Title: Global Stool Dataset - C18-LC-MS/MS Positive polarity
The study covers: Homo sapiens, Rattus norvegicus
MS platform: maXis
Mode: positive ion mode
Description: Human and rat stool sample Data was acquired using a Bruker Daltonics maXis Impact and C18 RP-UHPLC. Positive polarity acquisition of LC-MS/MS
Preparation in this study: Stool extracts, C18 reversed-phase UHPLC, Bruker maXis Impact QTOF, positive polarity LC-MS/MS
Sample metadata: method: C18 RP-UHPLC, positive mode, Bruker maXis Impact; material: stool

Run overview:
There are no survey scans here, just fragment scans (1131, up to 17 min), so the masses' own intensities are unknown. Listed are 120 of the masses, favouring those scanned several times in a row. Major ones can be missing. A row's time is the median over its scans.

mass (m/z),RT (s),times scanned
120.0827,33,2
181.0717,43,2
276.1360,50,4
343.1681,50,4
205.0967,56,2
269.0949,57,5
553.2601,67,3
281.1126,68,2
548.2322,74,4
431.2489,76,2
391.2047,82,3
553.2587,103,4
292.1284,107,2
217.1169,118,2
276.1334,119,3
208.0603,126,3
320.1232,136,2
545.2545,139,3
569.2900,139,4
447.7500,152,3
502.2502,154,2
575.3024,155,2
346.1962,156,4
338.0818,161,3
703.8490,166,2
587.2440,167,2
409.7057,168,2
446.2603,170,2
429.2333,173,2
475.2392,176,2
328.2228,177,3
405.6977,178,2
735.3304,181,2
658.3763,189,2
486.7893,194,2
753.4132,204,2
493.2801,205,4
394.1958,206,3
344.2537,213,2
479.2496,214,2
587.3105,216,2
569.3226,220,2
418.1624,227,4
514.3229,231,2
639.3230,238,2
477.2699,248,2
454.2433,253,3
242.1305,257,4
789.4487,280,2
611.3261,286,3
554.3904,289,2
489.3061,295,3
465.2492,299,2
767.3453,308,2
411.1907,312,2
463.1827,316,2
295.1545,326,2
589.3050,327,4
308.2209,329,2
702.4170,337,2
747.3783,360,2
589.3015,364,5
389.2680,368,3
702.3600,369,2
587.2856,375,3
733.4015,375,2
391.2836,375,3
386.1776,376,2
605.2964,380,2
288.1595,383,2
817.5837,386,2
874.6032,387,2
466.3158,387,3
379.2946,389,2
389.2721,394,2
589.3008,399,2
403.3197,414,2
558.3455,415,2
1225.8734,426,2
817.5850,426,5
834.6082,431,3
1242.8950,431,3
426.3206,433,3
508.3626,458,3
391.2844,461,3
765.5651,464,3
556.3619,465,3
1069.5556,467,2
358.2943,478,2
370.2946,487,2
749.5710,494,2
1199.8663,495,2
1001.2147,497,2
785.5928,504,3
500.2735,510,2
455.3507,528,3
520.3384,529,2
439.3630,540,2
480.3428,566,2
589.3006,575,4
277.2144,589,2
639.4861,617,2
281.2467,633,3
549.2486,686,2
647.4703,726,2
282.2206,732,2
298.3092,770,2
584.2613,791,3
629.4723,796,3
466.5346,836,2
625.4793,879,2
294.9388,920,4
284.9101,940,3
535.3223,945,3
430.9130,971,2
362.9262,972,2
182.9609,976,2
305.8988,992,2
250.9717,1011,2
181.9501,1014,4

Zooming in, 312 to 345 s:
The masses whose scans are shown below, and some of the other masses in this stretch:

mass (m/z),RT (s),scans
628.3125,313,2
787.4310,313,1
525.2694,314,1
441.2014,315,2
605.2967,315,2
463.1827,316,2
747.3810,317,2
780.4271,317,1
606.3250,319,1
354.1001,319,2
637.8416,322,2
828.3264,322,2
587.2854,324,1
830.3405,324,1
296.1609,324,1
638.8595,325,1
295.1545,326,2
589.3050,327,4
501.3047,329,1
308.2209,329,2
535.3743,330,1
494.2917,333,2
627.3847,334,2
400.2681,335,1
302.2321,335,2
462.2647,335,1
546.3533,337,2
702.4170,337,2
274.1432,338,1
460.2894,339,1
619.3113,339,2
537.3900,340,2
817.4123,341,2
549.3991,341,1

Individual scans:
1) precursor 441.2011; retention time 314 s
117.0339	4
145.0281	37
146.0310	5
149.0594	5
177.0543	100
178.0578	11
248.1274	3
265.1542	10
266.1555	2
Diferuloyl putrescine, C24H28N2O6, [M+H]+, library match (level 2). SMILES c1cc(O)c(OC)cc1C=CC(=O)NCCCCNC(=O)C=Cc1ccc(O)c(OC)c1.
Fragment ions: 117.0339: C8H5O+; 145.0281: C9H5O2+; 149.0594: C9H9O2+; 177.0543: C10H9O3+ feruloyl acylium; 248.1274: C14H18NO3+; 265.1542: C14H21N2O3+

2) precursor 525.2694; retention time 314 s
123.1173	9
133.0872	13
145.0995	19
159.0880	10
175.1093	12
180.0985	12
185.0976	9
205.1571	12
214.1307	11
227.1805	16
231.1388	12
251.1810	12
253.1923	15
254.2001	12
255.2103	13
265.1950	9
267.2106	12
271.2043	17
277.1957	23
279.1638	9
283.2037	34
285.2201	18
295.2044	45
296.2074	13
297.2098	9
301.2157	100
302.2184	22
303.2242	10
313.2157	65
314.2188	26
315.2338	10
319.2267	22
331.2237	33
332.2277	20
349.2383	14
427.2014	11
Ion C27H41O10+, likely [M+H]+ of C27H40O10; structure open. Class: Steroids and steroid derivatives.
Ranked candidates for C27H40O10 [M+H]+: 0.08 CC12CC(=O)C3C(CCC4CC(O)CCC43C)C1CCC2C(=O)COC1OC(C(=O)O)C(O)C(O)C1O; 0.07 CC12CC(=O)C3C(CCC4CC(OC5OC(C(=O)O)C(O)C(O)C5O)CCC43C)C1CCC2C(=O)CO; 0.03 CC12CCC(=O)CC1CCC1C2CCC2(C)C1CCC2(O)C(=O)COC1OC(C(=O)O)C(O)C(O)C1O (in silico); 0.82 none of these
Fragment ions: 123.1173: C9H15+; 205.1571: C14H21O+; 231.1388: C15H19O2+; 255.2103: C19H27+; 265.1950: C20H25+; 267.2106: C20H27+; 271.2043: C19H27O+; 277.1957: C21H25+; 283.2037: C20H27O+; 285.2201: C20H29O+; 295.2044: C21H27O+; 301.2157: C20H29O2+; 313.2157: C21H29O2+; 319.2267: C20H31O3+; 331.2237: C21H31O3+; 349.2383: C21H33O4+

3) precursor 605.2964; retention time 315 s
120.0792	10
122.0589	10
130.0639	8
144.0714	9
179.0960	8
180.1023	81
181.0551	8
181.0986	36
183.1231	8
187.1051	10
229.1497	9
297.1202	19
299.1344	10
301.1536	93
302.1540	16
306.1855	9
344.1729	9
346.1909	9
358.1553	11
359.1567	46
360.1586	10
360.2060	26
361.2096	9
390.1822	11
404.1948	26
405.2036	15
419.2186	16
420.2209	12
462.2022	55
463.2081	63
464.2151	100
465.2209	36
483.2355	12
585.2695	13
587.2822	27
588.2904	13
Ion formula probably C33H41N4O7+. Class: Tetrapyrroles and derivatives.
Ranked candidates for C33H40N4O7 [M+H]+: 0.04 C=CC1=C(C)C(Cc2[nH]c(Cc3[nH]c(C=C4NC(=O)C(C)C4C=CO)c(C)c3CCC(=O)O)c(CCC(=O)O)c2C)NC1=O; 0.04 Phycoviolobilin, CCC1=C(C)C(=CC2=NC(=Cc3[nH]c(CC4NC(=O)C(C)=C4C(C)O)c(C)c3CCC(=O)O)C(CCC(=O)O)=C2C)NC1=O; 0.03 C=CC1=C(C)C(Cc2[nH]c(Cc3[nH]c(C=C4NC(=O)C(C)C4CC)c(C)c3CCC(=O)O)c(C3OC3C(=O)O)c2C)NC1=O; 0.89 none of these
Fragment ions: 122.0589: C7H8NO+; 130.0639: C9H8N+; 180.1023: C10H14NO2+; 183.1231: C8H15N4O+; 299.1344: C12H19N4O5+; 301.1536: C17H21N2O3+; 306.1855: C21H24NO+; 344.1729: C22H22N3O+; 346.1909: C22H24N3O+; 360.2060: C23H26N3O+; 390.1822: C23H24N3O3+; 404.1948: C24H26N3O3+; 420.2209: C29H28N2O+•; 463.2081: C28H31O6+; 464.2151: C26H30N3O5+; 587.2822: C33H39N4O6+; 588.2904: C33H40N4O6+•

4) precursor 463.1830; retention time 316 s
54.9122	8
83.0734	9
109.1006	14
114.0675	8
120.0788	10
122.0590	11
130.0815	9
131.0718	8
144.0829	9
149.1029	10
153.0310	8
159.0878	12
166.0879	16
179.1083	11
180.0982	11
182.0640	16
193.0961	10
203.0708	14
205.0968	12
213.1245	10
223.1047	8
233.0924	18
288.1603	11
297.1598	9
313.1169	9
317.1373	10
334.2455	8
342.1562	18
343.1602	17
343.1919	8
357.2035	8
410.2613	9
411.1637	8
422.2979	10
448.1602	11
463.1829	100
Appears at about the same time as scan 1, and together they fit one molecule, C24H28N2O6, as [M+H]+ there and [M+Na]+ here. [M+Na]+ of C24H28N2O6; a weak lead is Diferuloyl putrescine, COc1cc(C=CC(=O)NCCCCNC(=O)C=Cc2ccc(O)c(OC)c2)ccc1O or something close to it. This ion alone may not settle the call.
Fragment ions: 109.1006: C8H13+; 120.0788: C6H11NNa+; 122.0590: C7H8NO+; 131.0718: C9H9N+•; 153.0310: C9H6NaO+; 159.0878: C8H12N2Na+; 180.0982: C8H15NNaO2+; 193.0961: C10H13N2O2+; 203.0708: C12H11O3+; 213.1245: C13H18NaO+; 223.1047: C9H16N2NaO3+; 288.1603: C17H22NO3+; 317.1373: C18H21O5+; 343.1602: C17H24N2NaO4+; 343.1919: C22H26NNaO+•; 448.1602: C23H25N2NaO6+•; 463.1829: C24H28N2NaO6+ (precursor)

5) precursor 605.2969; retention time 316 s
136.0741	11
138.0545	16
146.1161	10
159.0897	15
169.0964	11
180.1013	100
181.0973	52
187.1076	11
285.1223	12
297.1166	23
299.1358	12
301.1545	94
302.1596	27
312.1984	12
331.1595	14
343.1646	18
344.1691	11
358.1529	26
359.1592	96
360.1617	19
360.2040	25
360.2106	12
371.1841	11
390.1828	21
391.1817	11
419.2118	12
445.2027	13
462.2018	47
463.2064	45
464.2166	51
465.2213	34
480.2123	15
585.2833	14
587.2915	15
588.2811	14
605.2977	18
Ion formula probably C33H41N4O7+. Class: Tetrapyrroles and derivatives.
Fragment ions: 136.0741: C6H8N4+•; 138.0545: C7H8NO2+; 169.0964: C8H13N2O2+; 180.1013: C10H14NO2+; 181.0973: C9H13N2O2+; 187.1076: C8H15N2O3+; 285.1223: C16H17N2O3+; 297.1166: C12H17N4O5+; 301.1545: C17H21N2O3+; 331.1595: C13H23N4O6+; 343.1646: C19H23N2O4+; 344.1691: C16H26NO7+; 358.1529: C22H20N3O2+; 359.1592: C19H23N2O5+; 360.2040: C23H26N3O+; 360.2106: C16H30N3O6+; 390.1828: C23H24N3O3+; 463.2064: C26H29N3O5+•; 464.2166: C26H30N3O5+; 465.2213: C26H31N3O5+•; 605.2977: C33H41N4O7+ (precursor)

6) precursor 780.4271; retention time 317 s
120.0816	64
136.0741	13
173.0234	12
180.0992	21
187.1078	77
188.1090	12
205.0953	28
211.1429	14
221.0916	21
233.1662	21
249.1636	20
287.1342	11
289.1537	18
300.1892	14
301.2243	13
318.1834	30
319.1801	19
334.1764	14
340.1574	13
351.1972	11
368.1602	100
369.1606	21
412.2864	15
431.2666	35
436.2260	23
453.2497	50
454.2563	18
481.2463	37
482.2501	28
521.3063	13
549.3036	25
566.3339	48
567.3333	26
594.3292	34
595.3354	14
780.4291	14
Ion C40H58N7O9+, likely [M+H]+ of C40H57N7O9; structure open. Class: Polypeptides.
Fragment ions: 136.0741: C6H8N4+•; 187.1078: C8H15N2O3+; 211.1429: C11H19N2O2+; 221.0916: C11H13N2O3+; 249.1636: C19H21+; 289.1537: C16H21N2O3+; 318.1834: C22H24NO+; 319.1801: C21H23N2O+; 351.1972: C12H27N6O6+; 780.4291: C40H58N7O9+ (precursor)

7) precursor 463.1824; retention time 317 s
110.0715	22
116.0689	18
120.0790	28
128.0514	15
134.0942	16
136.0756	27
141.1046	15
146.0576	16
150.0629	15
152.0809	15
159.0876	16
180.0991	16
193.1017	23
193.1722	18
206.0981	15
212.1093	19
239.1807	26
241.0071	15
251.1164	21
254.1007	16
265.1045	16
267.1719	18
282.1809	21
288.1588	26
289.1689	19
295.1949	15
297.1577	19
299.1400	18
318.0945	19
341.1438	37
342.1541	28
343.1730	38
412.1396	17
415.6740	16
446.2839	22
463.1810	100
Elutes with scan 1, and the two masses fit one molecule, C24H28N2O6, as [M+H]+ there and [M+Na]+ here. That would make the ion C24H28N2NaO6+.
Fragment ions: 120.0790: C6H11NNa+; 134.0942: C7H13NNa+; 136.0756: C8H10NO+; 146.0576: C7H9NNaO+; 180.0991: C8H15NNaO2+; 193.1017: C15H13+; 288.1588: C17H22NO3+; 289.1689: C20H21N2+; 341.1438: C17H22N2NaO4+; 463.1810: C24H28N2NaO6+ (precursor)

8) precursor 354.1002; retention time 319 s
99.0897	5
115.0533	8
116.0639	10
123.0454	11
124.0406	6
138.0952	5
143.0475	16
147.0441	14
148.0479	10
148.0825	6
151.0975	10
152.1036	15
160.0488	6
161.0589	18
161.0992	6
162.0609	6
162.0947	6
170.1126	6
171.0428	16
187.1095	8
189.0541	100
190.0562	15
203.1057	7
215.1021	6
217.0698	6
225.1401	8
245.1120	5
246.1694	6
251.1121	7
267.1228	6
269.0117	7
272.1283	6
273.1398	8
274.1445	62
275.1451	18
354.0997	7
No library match. No formula scored well. Precursor loses SO3 to 274.1445. Fragments with one fitting formula: 115.0533 C9H7+.

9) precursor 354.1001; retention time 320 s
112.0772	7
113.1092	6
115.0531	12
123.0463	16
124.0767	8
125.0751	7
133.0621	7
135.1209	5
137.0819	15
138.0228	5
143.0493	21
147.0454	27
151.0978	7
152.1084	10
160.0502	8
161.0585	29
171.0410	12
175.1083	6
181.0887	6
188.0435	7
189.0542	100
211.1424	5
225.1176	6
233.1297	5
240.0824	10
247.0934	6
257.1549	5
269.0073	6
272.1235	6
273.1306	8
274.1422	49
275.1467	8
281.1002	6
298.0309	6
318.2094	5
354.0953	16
Ion C16H20NO6S+, likely [M+H]+ of C16H19NO6S; structure open.
Ranked candidates for C16H19NO6S [M+H]+: 0.08 O=C(C=CC=Cc1ccc(O)c(OS(=O)(=O)O)c1)N1CCCCC1 (in silico); 0.07 O=C(C=CC=Cc1ccc(OS(=O)(=O)O)c(O)c1)N1CCCCC1 (in silico); 0.85 none of these
Fragment ions: 115.0531: C9H7+; 123.0463: C4H11O2S+; 143.0493: C10H7O+; 161.0585: C10H9O2+; 189.0542: C11H9O3+; 240.0824: C15H14NS+; 274.1422: C16H20NO3+; 281.1002: C14H17O6+; 354.0953: C16H20NO6S+ (precursor)

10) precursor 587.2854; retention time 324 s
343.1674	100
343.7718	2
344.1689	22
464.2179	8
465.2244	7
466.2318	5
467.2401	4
Ion C33H39N4O6+, likely [M+H]+ of C33H38N4O6; structure open. Class: Tetrapyrroles and derivatives.
Ranked candidates for C33H38N4O6 [M+H]+: 0.13 C=CC1=C(C)C(Cc2[nH]c(C=C3N=C(CC4NC(=O)C(C)=C4C=C)C(C)=C3CCC(=O)O)c(CCC(=O)O)c2C)NC1=O (in silico); 0.87 none of these
Fragment ions: 343.1674: C24H23O2+; 466.2318: C26H32N3O5+

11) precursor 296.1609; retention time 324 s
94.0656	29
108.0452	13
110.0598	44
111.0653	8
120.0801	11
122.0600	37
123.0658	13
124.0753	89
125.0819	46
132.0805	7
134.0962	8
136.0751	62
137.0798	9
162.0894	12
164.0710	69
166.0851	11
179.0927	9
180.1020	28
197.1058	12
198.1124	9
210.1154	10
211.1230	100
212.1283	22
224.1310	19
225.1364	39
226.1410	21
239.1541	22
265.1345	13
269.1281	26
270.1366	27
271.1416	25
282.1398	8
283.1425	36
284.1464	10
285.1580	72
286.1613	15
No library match. No formula scored well. Fragments with one fitting formula: 134.0962 C9H12N+, 132.0805 C9H10N+, 120.0801 C8H10N+, 108.0452 C6H6NO+, 94.0656 C6H8N+.

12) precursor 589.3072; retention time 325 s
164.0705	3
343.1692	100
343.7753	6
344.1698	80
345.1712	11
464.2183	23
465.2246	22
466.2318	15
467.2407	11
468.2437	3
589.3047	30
[M+H]+ of C33H40N4O6; best candidate, uncertain: C=CC1=C(C)C(CC2=NC(=Cc3[nH]c(CC4NC(=O)C(C)=C4CC)c(C)c3CCC(=O)O)C(CCC(=O)O)=C2C)NC1=O. Class: Tetrapyrroles and derivatives.
Ranked candidates for C33H40N4O6 [M+H]+: 0.58 C=CC1=C(C)C(CC2=NC(=Cc3[nH]c(CC4NC(=O)C(C)=C4CC)c(C)c3CCC(=O)O)C(CCC(=O)O)=C2C)NC1=O; 0.42 none of these
Fragment ions: 343.1692: C24H23O2+; 465.2246: C28H33O6+; 466.2318: C26H32N3O5+; 589.3047: C33H41N4O6+ (precursor)

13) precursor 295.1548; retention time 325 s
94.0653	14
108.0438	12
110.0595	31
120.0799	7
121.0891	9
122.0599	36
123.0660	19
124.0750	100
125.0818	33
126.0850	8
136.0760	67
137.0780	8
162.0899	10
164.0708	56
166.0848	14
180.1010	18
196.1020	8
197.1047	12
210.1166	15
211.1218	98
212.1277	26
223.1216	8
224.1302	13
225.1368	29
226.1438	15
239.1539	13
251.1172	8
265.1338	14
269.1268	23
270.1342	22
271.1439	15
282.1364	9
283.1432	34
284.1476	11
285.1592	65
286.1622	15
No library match. Formula candidates: C17H19N4O+, score 0.38. Fragments with one fitting formula: 136.0760 C8H10NO+, 120.0799 C8H10N+, 94.0653 C6H8N+.

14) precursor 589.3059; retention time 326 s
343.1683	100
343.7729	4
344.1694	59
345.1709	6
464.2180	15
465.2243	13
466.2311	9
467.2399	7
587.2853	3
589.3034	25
[M+H]+ of C33H40N4O6; best candidate, uncertain: C=CC1=C(C)C(CC2=NC(=Cc3[nH]c(CC4NC(=O)C(C)=C4CC)c(C)c3CCC(=O)O)C(CCC(=O)O)=C2C)NC1=O.
Ranked candidates for C33H40N4O6 [M+H]+: 0.58 C=CC1=C(C)C(CC2=NC(=Cc3[nH]c(CC4NC(=O)C(C)=C4CC)c(C)c3CCC(=O)O)C(CCC(=O)O)=C2C)NC1=O; 0.42 none of these
Fragment ions: 343.1683: C24H23O2+; 344.1694: C14H24N4O6+•; 465.2243: C28H33O6+; 466.2311: C26H32N3O5+; 589.3034: C33H41N4O6+ (precursor)

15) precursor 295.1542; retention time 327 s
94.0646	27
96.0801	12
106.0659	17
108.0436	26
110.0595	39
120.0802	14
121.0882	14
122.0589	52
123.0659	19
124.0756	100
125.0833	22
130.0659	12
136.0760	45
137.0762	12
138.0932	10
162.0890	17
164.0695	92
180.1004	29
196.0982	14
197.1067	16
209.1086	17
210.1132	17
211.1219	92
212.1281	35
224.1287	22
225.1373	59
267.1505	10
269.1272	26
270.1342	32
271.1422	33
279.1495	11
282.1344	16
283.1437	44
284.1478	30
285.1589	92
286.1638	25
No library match. No formula scored well. Fragments with one fitting formula: 136.0760 C8H10NO+, 120.0802 C8H10N+, 96.0801 C6H10N+, 94.0646 C6H8N+.

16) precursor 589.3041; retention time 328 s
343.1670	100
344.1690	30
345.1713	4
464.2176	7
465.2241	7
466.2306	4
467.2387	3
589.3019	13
[M+H]+ of C33H40N4O6; best candidate, uncertain: C=CC1=C(C)C(CC2=NC(=Cc3[nH]c(CC4NC(=O)C(C)=C4CC)c(C)c3CCC(=O)O)C(CCC(=O)O)=C2C)NC1=O. Class: Tetrapyrroles and derivatives.
Ranked candidates for C33H40N4O6 [M+H]+: 0.59 C=CC1=C(C)C(CC2=NC(=Cc3[nH]c(CC4NC(=O)C(C)=C4CC)c(C)c3CCC(=O)O)C(CCC(=O)O)=C2C)NC1=O; 0.41 none of these
Fragment ions: 343.1670: C24H23O2+; 465.2241: C28H33O6+; 466.2306: C26H32N3O5+; 589.3019: C33H41N4O6+ (precursor)

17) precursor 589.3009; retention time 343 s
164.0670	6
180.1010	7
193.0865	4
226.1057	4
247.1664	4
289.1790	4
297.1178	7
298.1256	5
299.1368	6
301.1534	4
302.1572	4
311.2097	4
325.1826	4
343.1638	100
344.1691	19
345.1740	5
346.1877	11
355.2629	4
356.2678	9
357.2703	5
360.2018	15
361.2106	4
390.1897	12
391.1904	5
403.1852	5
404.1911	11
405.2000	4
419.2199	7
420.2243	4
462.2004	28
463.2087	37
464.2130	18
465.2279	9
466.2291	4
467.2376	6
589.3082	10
[M+H]+ of C33H40N4O6; a weak lead is C=CC1=C(C)C(CC2=NC(=Cc3[nH]c(CC4NC(=O)C(C)=C4CC)c(C)c3CCC(=O)O)C(CCC(=O)O)=C2C)NC1=O or something close to it. Class: Tetrapyrroles and derivatives.
Ranked candidates for C33H40N4O6 [M+H]+: 0.40 C=CC1=C(C)C(CC2=NC(=Cc3[nH]c(CC4NC(=O)C(C)=C4CC)c(C)c3CCC(=O)O)C(CCC(=O)O)=C2C)NC1=O; 0.06 C=CC1=C(C)C(=O)NC1CC1=NC(=Cc2[nH]c(CC3NC(=O)C(CC)=C3C)c(C)c2CCC(=O)O)C(CCC(=O)O)=C1C; 0.54 none of these
Fragment ions: 164.0670: C4H10N3O4+; 180.1010: C10H14NO2+; 226.1057: C11H16NO4+; 289.1790: C18H25O3+; 297.1178: C12H17N4O5+; 299.1368: C17H19N2O3+; 343.1638: C19H23N2O4+; 346.1877: C19H26N2O4+•; 356.2678: C22H34N3O+; 390.1897: C21H28NO6+; 403.1852: C21H27N2O6+; 404.1911: C21H28N2O6+•; 405.2000: C21H29N2O6+; 419.2199: C27H31O4+; 462.2004: C26H28N3O5+; 463.2087: C28H31O6+; 465.2279: C28H33O6+

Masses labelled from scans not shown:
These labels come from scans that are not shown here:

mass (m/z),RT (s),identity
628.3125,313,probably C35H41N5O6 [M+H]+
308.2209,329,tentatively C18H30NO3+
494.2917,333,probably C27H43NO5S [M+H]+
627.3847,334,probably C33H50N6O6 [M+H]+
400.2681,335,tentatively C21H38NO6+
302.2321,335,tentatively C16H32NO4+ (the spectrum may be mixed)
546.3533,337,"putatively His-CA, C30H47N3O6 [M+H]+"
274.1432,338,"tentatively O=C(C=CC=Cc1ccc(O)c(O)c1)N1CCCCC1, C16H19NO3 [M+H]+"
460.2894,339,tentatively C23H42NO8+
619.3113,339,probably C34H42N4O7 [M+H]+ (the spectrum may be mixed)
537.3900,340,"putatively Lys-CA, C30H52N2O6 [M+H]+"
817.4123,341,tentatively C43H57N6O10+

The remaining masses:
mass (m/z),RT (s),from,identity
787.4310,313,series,"likely an ethoxylated polymer, one of a series with steps of C2H4O"
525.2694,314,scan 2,probably C27H40O10 [M+H]+
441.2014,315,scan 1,"putatively Diferuloyl putrescine, C24H28N2O6 [M+H]+"
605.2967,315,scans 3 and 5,tentatively C33H41N4O7+
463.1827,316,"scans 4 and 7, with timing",probably [M+Na]+ of the molecule that gives 441.2014 (putatively Diferuloyl putrescine)
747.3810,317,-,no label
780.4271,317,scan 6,probably C40H57N7O9 [M+H]+
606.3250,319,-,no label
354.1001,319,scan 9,probably C16H19NO6S [M+H]+
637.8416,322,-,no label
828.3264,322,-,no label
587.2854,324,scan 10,probably C33H38N4O6 [M+H]+
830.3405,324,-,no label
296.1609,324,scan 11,no label
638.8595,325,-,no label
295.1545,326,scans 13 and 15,no label
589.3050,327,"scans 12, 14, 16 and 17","tentatively C=CC1=C(C)C(CC2=NC(=Cc3[nH]c(CC4NC(=O)C(C)=C4CC)c(C)c3CCC(=O)O)C(CCC(=O)O)=C2C)NC1=O, C33H40N4O6 [M+H]+"
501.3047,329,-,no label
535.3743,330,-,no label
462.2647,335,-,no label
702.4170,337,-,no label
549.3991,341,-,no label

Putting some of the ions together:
- At 315 s, 2 masses probably come from one molecule, putatively Diferuloyl putrescine (C24H28N2O6): 441.2014 [M+H]+ and 463.1827 [M+Na]+.